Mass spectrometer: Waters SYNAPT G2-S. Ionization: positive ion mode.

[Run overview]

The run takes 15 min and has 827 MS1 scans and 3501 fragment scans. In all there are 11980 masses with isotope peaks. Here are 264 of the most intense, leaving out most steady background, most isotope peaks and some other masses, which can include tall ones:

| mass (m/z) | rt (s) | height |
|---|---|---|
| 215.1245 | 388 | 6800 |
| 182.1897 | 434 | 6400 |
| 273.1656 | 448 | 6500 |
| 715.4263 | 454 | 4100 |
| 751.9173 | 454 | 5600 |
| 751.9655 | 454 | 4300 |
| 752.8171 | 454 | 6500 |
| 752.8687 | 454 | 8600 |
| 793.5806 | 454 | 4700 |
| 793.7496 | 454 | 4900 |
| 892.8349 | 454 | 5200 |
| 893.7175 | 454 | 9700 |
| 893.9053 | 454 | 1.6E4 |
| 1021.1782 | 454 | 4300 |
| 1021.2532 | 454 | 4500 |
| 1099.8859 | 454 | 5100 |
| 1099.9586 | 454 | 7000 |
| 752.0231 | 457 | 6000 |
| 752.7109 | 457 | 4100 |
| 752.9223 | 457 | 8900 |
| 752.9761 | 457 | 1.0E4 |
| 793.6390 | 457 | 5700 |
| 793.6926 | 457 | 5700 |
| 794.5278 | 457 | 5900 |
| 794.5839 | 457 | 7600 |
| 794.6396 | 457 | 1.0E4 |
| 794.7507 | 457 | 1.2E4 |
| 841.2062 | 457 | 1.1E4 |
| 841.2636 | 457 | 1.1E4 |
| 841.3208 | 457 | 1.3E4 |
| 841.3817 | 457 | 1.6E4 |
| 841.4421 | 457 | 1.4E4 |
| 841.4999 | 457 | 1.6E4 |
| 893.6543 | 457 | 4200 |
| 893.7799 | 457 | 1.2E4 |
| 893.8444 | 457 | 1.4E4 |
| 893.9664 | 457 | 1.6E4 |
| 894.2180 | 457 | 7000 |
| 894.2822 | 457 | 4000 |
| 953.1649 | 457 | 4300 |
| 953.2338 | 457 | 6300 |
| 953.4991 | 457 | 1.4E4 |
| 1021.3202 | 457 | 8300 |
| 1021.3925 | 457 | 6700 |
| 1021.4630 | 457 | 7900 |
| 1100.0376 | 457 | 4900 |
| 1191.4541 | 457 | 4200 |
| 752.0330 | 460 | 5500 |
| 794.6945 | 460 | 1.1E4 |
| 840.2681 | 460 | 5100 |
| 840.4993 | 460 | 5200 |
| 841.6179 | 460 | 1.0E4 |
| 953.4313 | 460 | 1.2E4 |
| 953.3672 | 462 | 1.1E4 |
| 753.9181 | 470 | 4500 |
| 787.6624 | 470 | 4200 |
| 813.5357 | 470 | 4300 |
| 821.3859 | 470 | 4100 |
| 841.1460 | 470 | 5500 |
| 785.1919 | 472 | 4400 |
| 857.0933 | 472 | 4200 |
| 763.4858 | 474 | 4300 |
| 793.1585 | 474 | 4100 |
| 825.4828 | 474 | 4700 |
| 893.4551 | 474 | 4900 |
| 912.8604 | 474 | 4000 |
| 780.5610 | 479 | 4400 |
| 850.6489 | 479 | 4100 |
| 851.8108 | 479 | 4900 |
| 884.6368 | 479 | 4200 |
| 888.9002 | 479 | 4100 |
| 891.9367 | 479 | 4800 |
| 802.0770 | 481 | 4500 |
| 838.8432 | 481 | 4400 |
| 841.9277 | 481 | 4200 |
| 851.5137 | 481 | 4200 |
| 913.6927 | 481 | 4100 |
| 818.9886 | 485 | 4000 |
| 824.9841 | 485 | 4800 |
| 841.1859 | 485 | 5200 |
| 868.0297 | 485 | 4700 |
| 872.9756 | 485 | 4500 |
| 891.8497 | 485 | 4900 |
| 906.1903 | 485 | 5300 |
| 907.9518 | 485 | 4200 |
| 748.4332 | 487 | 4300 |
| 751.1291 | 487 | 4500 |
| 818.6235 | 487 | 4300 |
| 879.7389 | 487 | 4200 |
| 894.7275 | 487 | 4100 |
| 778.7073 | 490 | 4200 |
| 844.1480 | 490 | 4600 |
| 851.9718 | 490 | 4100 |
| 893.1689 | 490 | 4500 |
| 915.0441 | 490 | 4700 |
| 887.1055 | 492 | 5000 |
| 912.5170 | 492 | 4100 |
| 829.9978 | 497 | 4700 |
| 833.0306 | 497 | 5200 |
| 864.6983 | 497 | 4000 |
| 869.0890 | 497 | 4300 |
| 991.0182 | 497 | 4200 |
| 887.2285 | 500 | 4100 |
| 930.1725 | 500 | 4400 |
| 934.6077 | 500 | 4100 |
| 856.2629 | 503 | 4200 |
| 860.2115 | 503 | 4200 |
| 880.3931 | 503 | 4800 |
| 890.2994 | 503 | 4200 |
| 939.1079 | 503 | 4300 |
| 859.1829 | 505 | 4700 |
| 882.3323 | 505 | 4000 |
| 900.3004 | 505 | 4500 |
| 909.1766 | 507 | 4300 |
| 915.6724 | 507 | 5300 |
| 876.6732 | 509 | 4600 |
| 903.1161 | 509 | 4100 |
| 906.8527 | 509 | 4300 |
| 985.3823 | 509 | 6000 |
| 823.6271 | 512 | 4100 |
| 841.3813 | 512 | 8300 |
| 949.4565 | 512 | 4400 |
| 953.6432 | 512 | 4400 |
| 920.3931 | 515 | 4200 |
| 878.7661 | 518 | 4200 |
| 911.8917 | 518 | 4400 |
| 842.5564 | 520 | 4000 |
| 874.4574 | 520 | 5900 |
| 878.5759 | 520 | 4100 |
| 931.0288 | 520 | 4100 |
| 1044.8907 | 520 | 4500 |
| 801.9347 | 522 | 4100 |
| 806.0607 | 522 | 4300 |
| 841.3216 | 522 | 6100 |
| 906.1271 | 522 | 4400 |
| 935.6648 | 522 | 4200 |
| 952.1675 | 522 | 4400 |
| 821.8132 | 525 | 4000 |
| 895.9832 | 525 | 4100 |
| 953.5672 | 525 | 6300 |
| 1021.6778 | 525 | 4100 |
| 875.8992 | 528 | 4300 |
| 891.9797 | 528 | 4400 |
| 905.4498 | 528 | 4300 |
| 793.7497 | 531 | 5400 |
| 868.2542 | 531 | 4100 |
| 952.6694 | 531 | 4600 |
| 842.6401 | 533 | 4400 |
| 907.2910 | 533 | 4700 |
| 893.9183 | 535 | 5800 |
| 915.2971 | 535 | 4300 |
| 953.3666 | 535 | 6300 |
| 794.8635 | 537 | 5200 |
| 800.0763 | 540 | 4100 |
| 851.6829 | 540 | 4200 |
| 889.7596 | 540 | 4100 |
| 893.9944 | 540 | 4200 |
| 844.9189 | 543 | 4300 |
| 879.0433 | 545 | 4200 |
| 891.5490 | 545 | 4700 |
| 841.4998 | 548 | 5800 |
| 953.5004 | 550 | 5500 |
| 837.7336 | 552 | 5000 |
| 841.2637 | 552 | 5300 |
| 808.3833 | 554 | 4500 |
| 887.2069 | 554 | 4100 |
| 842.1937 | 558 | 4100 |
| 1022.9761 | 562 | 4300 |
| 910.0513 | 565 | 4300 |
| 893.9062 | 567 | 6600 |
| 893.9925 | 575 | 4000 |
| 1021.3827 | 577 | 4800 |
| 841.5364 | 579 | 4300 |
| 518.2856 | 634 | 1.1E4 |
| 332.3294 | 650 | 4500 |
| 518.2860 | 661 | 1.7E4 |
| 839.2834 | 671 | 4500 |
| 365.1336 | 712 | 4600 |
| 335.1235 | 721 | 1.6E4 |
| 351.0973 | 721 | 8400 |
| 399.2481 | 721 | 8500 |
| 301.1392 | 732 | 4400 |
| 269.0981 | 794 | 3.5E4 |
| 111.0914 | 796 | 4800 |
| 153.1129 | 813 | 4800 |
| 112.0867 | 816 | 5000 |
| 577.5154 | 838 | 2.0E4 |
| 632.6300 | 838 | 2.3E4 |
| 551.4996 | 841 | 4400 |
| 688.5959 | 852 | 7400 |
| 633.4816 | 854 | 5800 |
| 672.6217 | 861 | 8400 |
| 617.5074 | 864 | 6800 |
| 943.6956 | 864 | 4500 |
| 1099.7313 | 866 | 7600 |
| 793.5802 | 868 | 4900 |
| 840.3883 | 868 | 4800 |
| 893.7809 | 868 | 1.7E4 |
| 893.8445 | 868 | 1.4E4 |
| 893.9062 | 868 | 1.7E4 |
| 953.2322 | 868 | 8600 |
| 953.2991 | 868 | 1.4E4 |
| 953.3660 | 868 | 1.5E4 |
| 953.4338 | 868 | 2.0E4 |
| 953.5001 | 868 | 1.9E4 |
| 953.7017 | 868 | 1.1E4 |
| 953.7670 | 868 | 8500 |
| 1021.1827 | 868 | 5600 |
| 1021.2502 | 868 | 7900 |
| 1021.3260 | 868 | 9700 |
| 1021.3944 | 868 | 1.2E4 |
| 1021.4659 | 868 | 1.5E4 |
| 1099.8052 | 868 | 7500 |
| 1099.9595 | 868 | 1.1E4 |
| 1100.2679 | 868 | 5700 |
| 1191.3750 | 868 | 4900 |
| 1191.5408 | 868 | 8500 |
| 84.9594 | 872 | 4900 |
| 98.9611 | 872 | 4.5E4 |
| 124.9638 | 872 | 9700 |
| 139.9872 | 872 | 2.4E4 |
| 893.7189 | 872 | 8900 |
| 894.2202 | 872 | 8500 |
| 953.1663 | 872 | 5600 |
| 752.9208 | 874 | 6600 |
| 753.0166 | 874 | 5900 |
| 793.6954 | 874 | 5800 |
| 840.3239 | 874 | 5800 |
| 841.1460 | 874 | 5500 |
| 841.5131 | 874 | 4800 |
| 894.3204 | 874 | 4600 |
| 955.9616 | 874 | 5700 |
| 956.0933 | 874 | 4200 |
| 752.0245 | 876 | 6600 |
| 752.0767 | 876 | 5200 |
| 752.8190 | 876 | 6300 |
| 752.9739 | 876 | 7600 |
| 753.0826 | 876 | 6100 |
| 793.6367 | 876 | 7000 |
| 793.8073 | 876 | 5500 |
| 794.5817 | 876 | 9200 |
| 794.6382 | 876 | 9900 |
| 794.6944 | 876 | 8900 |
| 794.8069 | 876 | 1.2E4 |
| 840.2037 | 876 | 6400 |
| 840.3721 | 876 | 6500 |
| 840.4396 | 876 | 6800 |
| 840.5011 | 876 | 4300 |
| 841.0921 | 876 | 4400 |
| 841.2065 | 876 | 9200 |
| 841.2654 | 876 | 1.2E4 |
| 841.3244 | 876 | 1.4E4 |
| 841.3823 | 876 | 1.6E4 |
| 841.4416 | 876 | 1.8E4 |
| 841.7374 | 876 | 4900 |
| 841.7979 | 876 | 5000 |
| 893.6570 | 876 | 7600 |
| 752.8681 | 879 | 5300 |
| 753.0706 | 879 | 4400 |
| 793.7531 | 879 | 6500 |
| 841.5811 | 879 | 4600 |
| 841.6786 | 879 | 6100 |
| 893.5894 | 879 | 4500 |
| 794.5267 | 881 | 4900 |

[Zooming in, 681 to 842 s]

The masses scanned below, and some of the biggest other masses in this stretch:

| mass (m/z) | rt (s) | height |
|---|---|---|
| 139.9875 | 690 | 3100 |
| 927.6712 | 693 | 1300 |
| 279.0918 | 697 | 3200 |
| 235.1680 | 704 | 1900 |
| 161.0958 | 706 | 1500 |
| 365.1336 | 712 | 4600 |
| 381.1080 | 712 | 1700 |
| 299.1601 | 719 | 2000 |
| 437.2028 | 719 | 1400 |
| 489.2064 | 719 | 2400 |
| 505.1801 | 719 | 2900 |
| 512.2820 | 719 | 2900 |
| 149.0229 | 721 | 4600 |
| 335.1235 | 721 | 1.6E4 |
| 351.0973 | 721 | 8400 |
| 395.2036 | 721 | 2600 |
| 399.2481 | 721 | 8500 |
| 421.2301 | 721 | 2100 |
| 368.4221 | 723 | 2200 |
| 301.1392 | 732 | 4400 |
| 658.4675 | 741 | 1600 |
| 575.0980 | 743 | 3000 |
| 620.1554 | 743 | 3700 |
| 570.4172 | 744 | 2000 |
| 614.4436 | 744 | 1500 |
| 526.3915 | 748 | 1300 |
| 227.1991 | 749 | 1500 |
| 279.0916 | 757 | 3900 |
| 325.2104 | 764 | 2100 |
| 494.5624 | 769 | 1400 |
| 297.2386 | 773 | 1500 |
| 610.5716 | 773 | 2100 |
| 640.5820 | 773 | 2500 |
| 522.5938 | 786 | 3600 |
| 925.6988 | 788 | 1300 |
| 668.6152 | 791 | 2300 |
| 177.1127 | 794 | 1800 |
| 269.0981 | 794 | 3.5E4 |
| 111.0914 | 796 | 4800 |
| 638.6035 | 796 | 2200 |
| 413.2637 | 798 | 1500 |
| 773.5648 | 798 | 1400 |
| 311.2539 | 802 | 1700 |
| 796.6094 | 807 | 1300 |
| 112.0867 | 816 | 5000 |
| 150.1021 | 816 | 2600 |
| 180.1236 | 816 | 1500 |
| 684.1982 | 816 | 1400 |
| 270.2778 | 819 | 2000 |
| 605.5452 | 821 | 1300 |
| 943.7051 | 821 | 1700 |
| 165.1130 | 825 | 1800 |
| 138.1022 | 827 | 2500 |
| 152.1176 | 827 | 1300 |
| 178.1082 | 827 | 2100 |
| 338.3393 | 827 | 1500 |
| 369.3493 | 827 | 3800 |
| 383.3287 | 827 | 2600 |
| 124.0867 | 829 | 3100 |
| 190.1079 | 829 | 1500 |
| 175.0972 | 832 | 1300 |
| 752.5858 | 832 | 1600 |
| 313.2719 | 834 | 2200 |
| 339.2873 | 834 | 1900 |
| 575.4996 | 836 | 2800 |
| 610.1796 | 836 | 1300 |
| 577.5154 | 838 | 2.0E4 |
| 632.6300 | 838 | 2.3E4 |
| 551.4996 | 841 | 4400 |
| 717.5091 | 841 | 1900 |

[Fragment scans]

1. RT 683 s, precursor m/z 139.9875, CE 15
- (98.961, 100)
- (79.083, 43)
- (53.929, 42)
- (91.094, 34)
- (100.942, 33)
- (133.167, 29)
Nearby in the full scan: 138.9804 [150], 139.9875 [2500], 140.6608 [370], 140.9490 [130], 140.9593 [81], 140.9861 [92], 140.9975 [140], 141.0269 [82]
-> Likely inorganic or metal-containing ion. This scan alone may not settle the call.

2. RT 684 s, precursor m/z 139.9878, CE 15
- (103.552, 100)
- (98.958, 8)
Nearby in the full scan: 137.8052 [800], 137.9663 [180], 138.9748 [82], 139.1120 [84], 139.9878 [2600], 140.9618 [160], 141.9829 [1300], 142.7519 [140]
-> Likely inorganic or metal-containing ion. This scan alone may not settle the call.

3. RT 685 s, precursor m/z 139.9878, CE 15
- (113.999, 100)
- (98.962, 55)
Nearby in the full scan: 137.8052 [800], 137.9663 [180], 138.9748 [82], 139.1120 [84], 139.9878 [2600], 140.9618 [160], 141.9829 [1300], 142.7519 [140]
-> Probably not a sample metabolite as such: magnesium adduct ion, MgC3H4N2OS+.

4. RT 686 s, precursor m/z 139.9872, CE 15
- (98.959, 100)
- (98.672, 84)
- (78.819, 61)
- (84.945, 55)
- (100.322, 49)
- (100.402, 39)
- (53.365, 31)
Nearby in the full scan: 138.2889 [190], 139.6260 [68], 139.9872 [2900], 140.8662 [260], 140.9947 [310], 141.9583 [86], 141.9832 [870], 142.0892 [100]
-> Likely inorganic or metal-containing ion. This scan alone may not settle the call.

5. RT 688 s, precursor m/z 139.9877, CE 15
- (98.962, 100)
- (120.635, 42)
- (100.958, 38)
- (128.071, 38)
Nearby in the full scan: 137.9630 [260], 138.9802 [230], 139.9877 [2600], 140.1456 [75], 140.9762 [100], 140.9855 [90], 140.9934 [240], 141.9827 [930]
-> Likely inorganic or metal-containing ion. This scan alone may not settle the call.

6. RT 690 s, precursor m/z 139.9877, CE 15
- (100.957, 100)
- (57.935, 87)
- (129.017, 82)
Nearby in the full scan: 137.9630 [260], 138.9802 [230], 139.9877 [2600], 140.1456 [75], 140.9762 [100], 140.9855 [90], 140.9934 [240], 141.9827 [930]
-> Likely inorganic or metal-containing ion. This scan alone may not settle the call.

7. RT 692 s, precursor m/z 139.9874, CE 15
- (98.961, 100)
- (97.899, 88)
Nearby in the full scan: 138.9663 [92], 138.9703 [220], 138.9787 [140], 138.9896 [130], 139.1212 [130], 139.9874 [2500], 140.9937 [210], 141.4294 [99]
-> Likely inorganic or metal-containing ion. This scan alone may not settle the call.

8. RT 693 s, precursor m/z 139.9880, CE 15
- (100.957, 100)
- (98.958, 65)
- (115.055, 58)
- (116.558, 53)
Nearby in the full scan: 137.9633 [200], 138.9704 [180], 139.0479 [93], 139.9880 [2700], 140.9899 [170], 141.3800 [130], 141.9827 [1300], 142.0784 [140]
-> Likely inorganic or metal-containing ion. This scan alone may not settle the call.

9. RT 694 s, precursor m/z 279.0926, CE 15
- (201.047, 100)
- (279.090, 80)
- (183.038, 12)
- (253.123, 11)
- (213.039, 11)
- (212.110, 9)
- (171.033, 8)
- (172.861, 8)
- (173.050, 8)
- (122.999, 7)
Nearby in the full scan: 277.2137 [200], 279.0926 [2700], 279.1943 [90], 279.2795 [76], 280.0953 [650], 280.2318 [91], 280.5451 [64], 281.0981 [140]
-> [M+H]+ of C18H15OP: Triphenylphosphine oxide, O=P(c1ccccc1)(c1ccccc1)c1ccccc1.
Annotated peaks:
122.999 C6H4OP+ loss of C12H12
201.047 C12H10OP+ loss of C6H6
279.090 C18H16OP+ (precursor)
Candidates for C18H15OP [M+H]+, with the chance of each:
Triphenylphosphine oxide, O=P(c1ccccc1)(c1ccccc1)c1ccccc1: 0.98
none of these: 0.02

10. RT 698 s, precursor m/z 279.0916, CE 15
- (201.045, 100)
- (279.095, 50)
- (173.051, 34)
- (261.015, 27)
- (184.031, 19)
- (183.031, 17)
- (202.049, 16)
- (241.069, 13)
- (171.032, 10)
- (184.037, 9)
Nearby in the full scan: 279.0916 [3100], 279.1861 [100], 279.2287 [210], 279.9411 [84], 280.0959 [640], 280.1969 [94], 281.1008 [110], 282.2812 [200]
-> [M+H]+ of C18H15OP: Triphenylphosphine oxide, O=P(c1ccccc1)(c1ccccc1)c1ccccc1.
Annotated peaks:
201.045 C12H10OP+ loss of C6H6
279.095 C18H16OP+ (precursor)
Candidates for C18H15OP [M+H]+, with the chance of each:
Triphenylphosphine oxide, O=P(c1ccccc1)(c1ccccc1)c1ccccc1: 0.95
none of these: 0.05

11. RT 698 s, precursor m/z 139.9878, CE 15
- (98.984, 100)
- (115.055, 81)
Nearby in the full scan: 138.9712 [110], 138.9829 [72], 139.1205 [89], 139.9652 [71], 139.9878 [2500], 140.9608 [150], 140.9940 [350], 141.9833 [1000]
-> Likely inorganic or metal-containing ion. This scan alone may not settle the call.

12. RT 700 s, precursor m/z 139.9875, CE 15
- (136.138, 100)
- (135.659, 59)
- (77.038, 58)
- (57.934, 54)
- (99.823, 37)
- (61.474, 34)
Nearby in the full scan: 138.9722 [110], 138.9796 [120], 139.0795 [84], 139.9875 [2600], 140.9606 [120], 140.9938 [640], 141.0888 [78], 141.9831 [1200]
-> Likely inorganic or metal-containing ion. This scan alone may not settle the call.

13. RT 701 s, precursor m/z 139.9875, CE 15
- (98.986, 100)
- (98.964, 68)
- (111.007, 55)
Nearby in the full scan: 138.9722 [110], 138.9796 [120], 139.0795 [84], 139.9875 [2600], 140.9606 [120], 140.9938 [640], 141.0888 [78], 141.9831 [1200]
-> Likely inorganic or metal-containing ion. This scan alone may not settle the call.

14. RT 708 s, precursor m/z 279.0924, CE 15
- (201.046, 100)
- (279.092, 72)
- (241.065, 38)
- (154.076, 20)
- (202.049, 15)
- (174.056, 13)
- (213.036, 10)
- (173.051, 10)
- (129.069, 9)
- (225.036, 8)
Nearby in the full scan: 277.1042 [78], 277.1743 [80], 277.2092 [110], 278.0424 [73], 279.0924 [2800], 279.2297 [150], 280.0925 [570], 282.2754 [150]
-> [M+H]+ of C18H15OP: Triphenylphosphine oxide, O=P(c1ccccc1)(c1ccccc1)c1ccccc1.
Annotated peaks:
201.046 C12H10OP+ loss of C6H6
279.092 C18H16OP+ (precursor)
Candidates for C18H15OP [M+H]+, with the chance of each:
Triphenylphosphine oxide, O=P(c1ccccc1)(c1ccccc1)c1ccccc1: 1.00
none of these: 0.00

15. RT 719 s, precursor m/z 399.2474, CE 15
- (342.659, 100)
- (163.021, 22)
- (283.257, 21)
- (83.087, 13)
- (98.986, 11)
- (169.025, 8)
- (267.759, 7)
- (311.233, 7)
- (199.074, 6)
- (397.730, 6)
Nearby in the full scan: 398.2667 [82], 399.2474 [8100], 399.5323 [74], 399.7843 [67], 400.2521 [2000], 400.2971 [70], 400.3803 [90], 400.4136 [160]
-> Best ion formula, uncertain: C18H40O7P+. This scan alone may not settle the call. Some main peaks are unassigned, so the spectrum may be mixed.

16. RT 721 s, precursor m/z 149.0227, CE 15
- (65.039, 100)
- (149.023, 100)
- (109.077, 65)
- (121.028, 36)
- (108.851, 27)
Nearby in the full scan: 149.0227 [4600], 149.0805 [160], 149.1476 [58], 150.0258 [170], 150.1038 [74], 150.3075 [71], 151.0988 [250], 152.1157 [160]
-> Ion formula C8H5O3+; adduct and structure open.
Annotated peaks:
65.039 C5H5+ loss of C3O3
121.028 C7H5O2+ loss of CO
149.023 C8H5O3+ (precursor)

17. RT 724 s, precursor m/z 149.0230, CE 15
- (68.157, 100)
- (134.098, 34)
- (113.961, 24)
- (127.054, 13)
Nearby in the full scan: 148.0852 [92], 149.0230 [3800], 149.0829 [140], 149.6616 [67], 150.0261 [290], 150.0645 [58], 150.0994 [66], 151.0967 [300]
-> Ion formula C8H5O3+; adduct and structure open. This scan alone may not settle the call. Some main peaks are unassigned, so the spectrum may be mixed.

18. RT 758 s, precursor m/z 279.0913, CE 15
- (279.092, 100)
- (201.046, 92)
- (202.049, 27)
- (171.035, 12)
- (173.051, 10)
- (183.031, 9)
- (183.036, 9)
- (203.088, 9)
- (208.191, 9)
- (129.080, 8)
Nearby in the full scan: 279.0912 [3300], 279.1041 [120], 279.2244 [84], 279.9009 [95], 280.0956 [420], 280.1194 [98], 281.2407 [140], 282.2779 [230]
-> Tentatively Triphenylphosphine oxide, O=P(c1ccccc1)(c1ccccc1)c1ccccc1 (C18H15OP, [M+H]+).
Annotated peaks:
201.046 C12H10OP+ loss of C6H6
279.092 C18H16OP+ (precursor)
Candidates for C18H15OP [M+H]+, with the chance of each:
Triphenylphosphine oxide, O=P(c1ccccc1)(c1ccccc1)c1ccccc1: 0.61
none of these: 0.39

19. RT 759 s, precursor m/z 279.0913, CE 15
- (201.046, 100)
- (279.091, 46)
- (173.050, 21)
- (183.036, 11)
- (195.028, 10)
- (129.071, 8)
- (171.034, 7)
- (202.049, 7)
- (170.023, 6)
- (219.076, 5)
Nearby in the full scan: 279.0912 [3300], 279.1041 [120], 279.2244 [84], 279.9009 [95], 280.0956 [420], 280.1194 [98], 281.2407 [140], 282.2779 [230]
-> [M+H]+ of C18H15OP, probably Triphenylphosphine oxide, O=P(c1ccccc1)(c1ccccc1)c1ccccc1. Class: Benzene and substituted derivatives.
Annotated peaks:
201.046 C12H10OP+ loss of C6H6
279.091 C18H16OP+ (precursor)
Candidates for C18H15OP [M+H]+, with the chance of each:
Triphenylphosphine oxide, O=P(c1ccccc1)(c1ccccc1)c1ccccc1: 0.83
none of these: 0.17

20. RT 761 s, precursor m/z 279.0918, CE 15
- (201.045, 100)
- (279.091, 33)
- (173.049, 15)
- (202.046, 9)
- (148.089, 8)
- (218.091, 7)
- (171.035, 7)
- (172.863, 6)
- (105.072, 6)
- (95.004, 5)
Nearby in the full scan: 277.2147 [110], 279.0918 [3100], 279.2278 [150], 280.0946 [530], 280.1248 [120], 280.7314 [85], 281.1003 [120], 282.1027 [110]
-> C18H16OP+; most likely C18H15OP as [M+H]+. No structure assigned. Class: Benzene and substituted derivatives. This scan alone may not settle the call.
Annotated peaks:
201.045 C12H10OP+ loss of C6H6
279.091 C18H16OP+ (precursor)
Candidates for C18H15OP [M+H]+, with the chance of each:
Triphenylphosphine oxide, O=P(c1ccccc1)(c1ccccc1)c1ccccc1: 0.10
none of these: 0.90

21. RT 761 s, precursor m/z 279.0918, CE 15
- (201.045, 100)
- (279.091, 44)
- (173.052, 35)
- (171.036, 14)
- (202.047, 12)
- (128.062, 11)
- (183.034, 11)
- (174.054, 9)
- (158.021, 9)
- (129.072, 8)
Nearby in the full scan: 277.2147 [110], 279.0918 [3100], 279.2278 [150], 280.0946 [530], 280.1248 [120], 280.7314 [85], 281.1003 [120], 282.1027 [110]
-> Tentatively Triphenylphosphine oxide, O=P(c1ccccc1)(c1ccccc1)c1ccccc1 (C18H15OP, [M+H]+). Class: Benzene and substituted derivatives.
Annotated peaks:
201.045 C12H10OP+ loss of C6H6
279.091 C18H16OP+ (precursor)
Candidates for C18H15OP [M+H]+, with the chance of each:
Triphenylphosphine oxide, O=P(c1ccccc1)(c1ccccc1)c1ccccc1: 0.68
none of these: 0.32

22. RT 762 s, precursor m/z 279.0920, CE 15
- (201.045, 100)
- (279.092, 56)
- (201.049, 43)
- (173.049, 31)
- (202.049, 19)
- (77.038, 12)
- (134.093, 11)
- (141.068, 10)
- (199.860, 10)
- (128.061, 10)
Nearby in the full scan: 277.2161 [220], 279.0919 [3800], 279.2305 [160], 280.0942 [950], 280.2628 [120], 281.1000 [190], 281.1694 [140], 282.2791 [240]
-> Tentatively Triphenylphosphine oxide, O=P(c1ccccc1)(c1ccccc1)c1ccccc1 (C18H15OP, [M+H]+). This scan alone may not settle the call.
Annotated peaks:
201.045 C12H10OP+ loss of C6H6
279.092 C18H16OP+ (precursor)
Candidates for C18H15OP [M+H]+, with the chance of each:
Triphenylphosphine oxide, O=P(c1ccccc1)(c1ccccc1)c1ccccc1: 0.57
none of these: 0.43

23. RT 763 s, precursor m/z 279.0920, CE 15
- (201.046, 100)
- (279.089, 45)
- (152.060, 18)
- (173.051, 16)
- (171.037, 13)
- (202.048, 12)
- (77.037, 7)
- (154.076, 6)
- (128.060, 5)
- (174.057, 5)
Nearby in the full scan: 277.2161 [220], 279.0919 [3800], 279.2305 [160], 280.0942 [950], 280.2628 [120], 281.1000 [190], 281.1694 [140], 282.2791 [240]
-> Tentatively Triphenylphosphine oxide, O=P(c1ccccc1)(c1ccccc1)c1ccccc1 (C18H15OP, [M+H]+). Class: Benzene and substituted derivatives.
Annotated peaks:
201.046 C12H10OP+ loss of C6H6
279.089 C18H16OP+ (precursor)
Candidates for C18H15OP [M+H]+, with the chance of each:
Triphenylphosphine oxide, O=P(c1ccccc1)(c1ccccc1)c1ccccc1: 0.61
none of these: 0.39

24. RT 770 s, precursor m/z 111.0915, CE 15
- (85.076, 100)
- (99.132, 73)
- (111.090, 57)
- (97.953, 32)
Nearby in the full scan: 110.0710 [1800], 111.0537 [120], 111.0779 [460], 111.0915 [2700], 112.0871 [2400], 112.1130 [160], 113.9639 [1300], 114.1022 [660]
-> Best ion formula, uncertain: C6H11N2+.

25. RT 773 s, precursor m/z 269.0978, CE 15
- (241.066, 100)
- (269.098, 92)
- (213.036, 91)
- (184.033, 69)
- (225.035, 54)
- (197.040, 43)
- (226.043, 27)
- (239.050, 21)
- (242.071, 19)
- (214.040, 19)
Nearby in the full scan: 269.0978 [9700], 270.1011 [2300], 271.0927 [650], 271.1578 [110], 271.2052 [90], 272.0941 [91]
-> Tentatively 2,4-Diethyl-thioxanthen-9-one, CCc1cc(CC)c2sc3ccccc3c(=O)c2c1 (C17H16OS, [M+H]+). This scan alone may not settle the call.
Annotated peaks:
197.040 C13H9S+ loss of C4H8O
213.036 C13H9OS+ loss of C4H8
225.035 C14H9OS+ loss of C3H8
239.050 C15H11OS+ loss of C2H6
241.066 C15H13OS+ loss of C2H4
269.098 C17H17OS+ (precursor)
Candidates for C17H16OS [M+H]+, with the chance of each:
2,4-Diethyl-thioxanthen-9-one, CCc1cc(CC)c2sc3ccccc3c(=O)c2c1: 0.50
1,2-diethylthioxanthen-9-one, CCc1ccc2sc3ccccc3c(=O)c2c1CC: 0.04
none of these: 0.46

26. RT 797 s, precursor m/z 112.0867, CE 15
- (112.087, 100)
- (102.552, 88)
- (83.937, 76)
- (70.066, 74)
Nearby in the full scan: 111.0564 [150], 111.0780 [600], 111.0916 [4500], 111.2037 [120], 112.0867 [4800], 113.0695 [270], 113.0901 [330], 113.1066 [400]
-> Ion formula C5H10N3+; adduct and structure open. This scan alone may not settle the call.

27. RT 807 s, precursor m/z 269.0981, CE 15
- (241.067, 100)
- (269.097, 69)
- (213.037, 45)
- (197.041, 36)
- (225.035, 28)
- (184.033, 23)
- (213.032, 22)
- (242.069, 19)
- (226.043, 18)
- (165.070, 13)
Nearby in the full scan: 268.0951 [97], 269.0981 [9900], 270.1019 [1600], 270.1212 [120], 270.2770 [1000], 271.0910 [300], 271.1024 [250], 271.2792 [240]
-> [M+H]+ of C17H16OS: 2,4-Diethyl-thioxanthen-9-one, CCc1cc(CC)c2sc3ccccc3c(=O)c2c1. This scan alone may not settle the call.
Annotated peaks:
165.070 C13H9+ loss of C4H8OS
197.041 C13H9S+ loss of C4H8O
213.037 C13H9OS+ loss of C4H8
225.035 C14H9OS+ loss of C3H8
241.067 C15H13OS+ loss of C2H4
269.097 C17H17OS+ (precursor)
Candidates for C17H16OS [M+H]+, with the chance of each:
2,4-Diethyl-thioxanthen-9-one, CCc1cc(CC)c2sc3ccccc3c(=O)c2c1: 0.93
none of these: 0.07

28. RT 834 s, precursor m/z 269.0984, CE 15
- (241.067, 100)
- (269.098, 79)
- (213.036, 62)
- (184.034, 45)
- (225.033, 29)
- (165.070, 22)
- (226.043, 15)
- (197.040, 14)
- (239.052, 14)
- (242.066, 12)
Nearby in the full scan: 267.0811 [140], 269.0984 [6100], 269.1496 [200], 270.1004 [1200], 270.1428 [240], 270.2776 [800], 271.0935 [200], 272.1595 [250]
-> Tentatively 2,4-Diethyl-thioxanthen-9-one, CCc1cc(CC)c2sc3ccccc3c(=O)c2c1 (C17H16OS, [M+H]+). This scan alone may not settle the call.
Annotated peaks:
165.070 C13H9+ loss of C4H8OS
197.040 C13H9S+ loss of C4H8O
213.036 C13H9OS+ loss of C4H8
239.052 C15H11OS+ loss of C2H6
241.067 C15H13OS+ loss of C2H4
269.098 C17H17OS+ (precursor)
Candidates for C17H16OS [M+H]+, with the chance of each:
2,4-Diethyl-thioxanthen-9-one, CCc1cc(CC)c2sc3ccccc3c(=O)c2c1: 0.59
none of these: 0.41

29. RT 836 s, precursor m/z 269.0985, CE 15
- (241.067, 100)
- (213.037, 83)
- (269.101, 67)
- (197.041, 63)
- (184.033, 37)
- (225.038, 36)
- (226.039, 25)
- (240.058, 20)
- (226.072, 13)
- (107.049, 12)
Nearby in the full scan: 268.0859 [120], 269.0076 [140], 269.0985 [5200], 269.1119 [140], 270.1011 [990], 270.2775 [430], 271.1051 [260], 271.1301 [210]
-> Tentatively 2,4-Diethyl-thioxanthen-9-one, CCc1cc(CC)c2sc3ccccc3c(=O)c2c1 (C17H16OS, [M+H]+). This scan alone may not settle the call.
Annotated peaks:
107.049 C7H7O+ loss of C10H10S
197.041 C13H9S+ loss of C4H8O
213.037 C13H9OS+ loss of C4H8
225.038 C14H9OS+ loss of C3H8
241.067 C15H13OS+ loss of C2H4
269.101 C17H17OS+ (precursor)
Candidates for C17H16OS [M+H]+, with the chance of each:
2,4-Diethyl-thioxanthen-9-one, CCc1cc(CC)c2sc3ccccc3c(=O)c2c1: 0.59
none of these: 0.41

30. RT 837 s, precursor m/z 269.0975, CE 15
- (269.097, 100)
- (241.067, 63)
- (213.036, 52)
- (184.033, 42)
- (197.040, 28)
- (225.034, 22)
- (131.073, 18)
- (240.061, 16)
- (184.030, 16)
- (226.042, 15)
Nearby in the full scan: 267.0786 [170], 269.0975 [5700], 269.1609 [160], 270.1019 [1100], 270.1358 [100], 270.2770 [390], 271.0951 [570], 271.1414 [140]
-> Tentatively 2,4-Diethyl-thioxanthen-9-one, CCc1cc(CC)c2sc3ccccc3c(=O)c2c1 (C17H16OS, [M+H]+). This scan alone may not settle the call.
Annotated peaks:
197.040 C13H9S+ loss of C4H8O
213.036 C13H9OS+ loss of C4H8
225.034 C14H9OS+ loss of C3H8
241.067 C15H13OS+ loss of C2H4
269.097 C17H17OS+ (precursor)
Candidates for C17H16OS [M+H]+, with the chance of each:
2,4-Diethyl-thioxanthen-9-one, CCc1cc(CC)c2sc3ccccc3c(=O)c2c1: 0.59
none of these: 0.41

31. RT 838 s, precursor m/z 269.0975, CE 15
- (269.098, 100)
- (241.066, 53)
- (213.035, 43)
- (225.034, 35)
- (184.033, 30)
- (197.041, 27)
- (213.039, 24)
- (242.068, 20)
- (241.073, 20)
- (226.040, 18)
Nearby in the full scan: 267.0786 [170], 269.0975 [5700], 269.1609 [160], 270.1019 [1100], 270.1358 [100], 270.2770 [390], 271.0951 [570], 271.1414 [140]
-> Tentatively 2,4-Diethyl-thioxanthen-9-one, CCc1cc(CC)c2sc3ccccc3c(=O)c2c1 (C17H16OS, [M+H]+).
Annotated peaks:
197.041 C13H9S+ loss of C4H8O
213.035 C13H9OS+ loss of C4H8
225.034 C14H9OS+ loss of C3H8
241.066 C15H13OS+ loss of C2H4
269.098 C17H17OS+ (precursor)
Candidates for C17H16OS [M+H]+, with the chance of each:
2,4-Diethyl-thioxanthen-9-one, CCc1cc(CC)c2sc3ccccc3c(=O)c2c1: 0.60
none of these: 0.40

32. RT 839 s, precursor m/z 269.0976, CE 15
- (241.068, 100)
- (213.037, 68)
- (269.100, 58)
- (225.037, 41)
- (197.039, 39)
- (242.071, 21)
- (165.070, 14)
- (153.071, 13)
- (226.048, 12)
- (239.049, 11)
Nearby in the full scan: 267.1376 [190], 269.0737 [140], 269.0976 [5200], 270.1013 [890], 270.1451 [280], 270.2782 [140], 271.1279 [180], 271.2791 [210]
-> Tentatively 2,4-Diethyl-thioxanthen-9-one, CCc1cc(CC)c2sc3ccccc3c(=O)c2c1 (C17H16OS, [M+H]+). This scan alone may not settle the call.
Annotated peaks:
153.071 C9H13S+ loss of C8H4O
165.070 C13H9+ loss of C4H8OS
197.039 C13H9S+ loss of C4H8O
213.037 C13H9OS+ loss of C4H8
225.037 C14H9OS+ loss of C3H8
239.049 C15H11OS+ loss of C2H6
241.068 C15H13OS+ loss of C2H4
269.100 C17H17OS+ (precursor)
Candidates for C17H16OS [M+H]+, with the chance of each:
2,4-Diethyl-thioxanthen-9-one, CCc1cc(CC)c2sc3ccccc3c(=O)c2c1: 0.59
none of these: 0.41

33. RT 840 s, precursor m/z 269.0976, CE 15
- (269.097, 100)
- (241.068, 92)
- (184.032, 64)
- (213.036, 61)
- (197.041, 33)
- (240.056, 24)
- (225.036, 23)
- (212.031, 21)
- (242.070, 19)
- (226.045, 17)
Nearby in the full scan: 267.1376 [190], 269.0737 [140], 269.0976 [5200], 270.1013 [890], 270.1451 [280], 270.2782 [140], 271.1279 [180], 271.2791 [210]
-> Tentatively 2,4-Diethyl-thioxanthen-9-one, CCc1cc(CC)c2sc3ccccc3c(=O)c2c1 (C17H16OS, [M+H]+). This scan alone may not settle the call.
Annotated peaks:
197.041 C13H9S+ loss of C4H8O
213.036 C13H9OS+ loss of C4H8
225.036 C14H9OS+ loss of C3H8
241.068 C15H13OS+ loss of C2H4
269.097 C17H17OS+ (precursor)
Candidates for C17H16OS [M+H]+, with the chance of each:
2,4-Diethyl-thioxanthen-9-one, CCc1cc(CC)c2sc3ccccc3c(=O)c2c1: 0.59
none of these: 0.41

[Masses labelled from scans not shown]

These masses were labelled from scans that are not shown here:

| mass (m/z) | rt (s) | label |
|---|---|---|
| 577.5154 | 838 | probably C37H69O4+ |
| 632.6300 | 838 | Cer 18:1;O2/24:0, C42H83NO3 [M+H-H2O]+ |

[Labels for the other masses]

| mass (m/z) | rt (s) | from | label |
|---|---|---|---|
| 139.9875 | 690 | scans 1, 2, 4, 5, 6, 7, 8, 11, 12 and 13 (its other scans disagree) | probably an inorganic or metal-containing ion |
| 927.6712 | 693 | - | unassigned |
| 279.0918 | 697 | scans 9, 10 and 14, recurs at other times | Triphenylphosphine oxide, C18H15OP [M+H]+, usually a lab contaminant (perhaps background, or a peak's tail) |
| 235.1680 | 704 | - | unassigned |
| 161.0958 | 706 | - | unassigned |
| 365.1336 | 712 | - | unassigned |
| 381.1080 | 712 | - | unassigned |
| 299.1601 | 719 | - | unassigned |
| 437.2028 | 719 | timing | probably [M+K]+ of the molecule that gives 399.2481 (tentatively C18H39O7P) |
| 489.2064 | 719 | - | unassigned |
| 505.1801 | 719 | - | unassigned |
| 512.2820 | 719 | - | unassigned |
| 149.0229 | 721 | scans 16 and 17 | C8H5O3+ |
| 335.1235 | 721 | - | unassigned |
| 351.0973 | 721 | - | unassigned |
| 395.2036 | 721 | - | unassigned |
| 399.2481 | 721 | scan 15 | tentatively C18H40O7P+ (the spectrum may be mixed), which with 421.2301 and 437.2028 fits [M+H]+ of C18H39O7P |
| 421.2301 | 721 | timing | probably [M+Na]+ of the molecule that gives 399.2481 (tentatively C18H39O7P) |
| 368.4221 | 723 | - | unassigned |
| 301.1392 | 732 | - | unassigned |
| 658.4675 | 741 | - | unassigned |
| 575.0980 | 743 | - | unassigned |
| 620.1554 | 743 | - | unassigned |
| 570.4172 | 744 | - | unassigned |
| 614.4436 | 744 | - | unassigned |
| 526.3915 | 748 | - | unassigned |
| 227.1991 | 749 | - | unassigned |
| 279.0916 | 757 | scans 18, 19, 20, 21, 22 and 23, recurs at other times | likely Triphenylphosphine oxide, C18H15OP [M+H]+, usually a lab contaminant (perhaps background, or a peak's tail) |
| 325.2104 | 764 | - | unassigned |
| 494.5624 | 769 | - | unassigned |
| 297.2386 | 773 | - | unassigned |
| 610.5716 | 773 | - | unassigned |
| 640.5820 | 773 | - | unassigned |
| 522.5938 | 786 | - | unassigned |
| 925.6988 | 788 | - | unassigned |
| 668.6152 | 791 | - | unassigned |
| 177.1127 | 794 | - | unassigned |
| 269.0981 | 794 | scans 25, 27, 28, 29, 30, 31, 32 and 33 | likely 2,4-Diethyl-thioxanthen-9-one, C17H16OS [M+H]+, usually a lab contaminant |
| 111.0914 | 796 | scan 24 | tentatively C6H11N2+ |
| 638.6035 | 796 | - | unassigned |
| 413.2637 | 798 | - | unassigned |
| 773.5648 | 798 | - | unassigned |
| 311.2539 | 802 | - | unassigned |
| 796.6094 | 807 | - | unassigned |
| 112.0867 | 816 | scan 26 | probably C5H10N3+ |
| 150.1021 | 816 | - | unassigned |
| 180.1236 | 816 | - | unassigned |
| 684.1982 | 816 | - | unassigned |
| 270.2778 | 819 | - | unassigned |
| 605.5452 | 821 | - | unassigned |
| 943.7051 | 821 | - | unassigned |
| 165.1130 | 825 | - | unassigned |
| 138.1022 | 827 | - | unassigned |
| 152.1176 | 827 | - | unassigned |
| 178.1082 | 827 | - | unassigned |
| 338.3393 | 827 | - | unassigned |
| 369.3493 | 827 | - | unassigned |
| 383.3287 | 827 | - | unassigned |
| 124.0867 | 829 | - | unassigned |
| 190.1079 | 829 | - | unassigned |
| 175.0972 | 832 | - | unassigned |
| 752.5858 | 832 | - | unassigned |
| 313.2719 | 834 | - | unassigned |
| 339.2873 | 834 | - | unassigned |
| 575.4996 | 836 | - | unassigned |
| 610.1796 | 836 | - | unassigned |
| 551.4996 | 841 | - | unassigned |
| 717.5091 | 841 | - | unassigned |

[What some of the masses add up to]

- At 721 s, 3 masses probably come from one molecule, C18H39O7P: 399.2481 [M+H]+, 421.2301 [M+Na]+ and 437.2028 [M+K]+.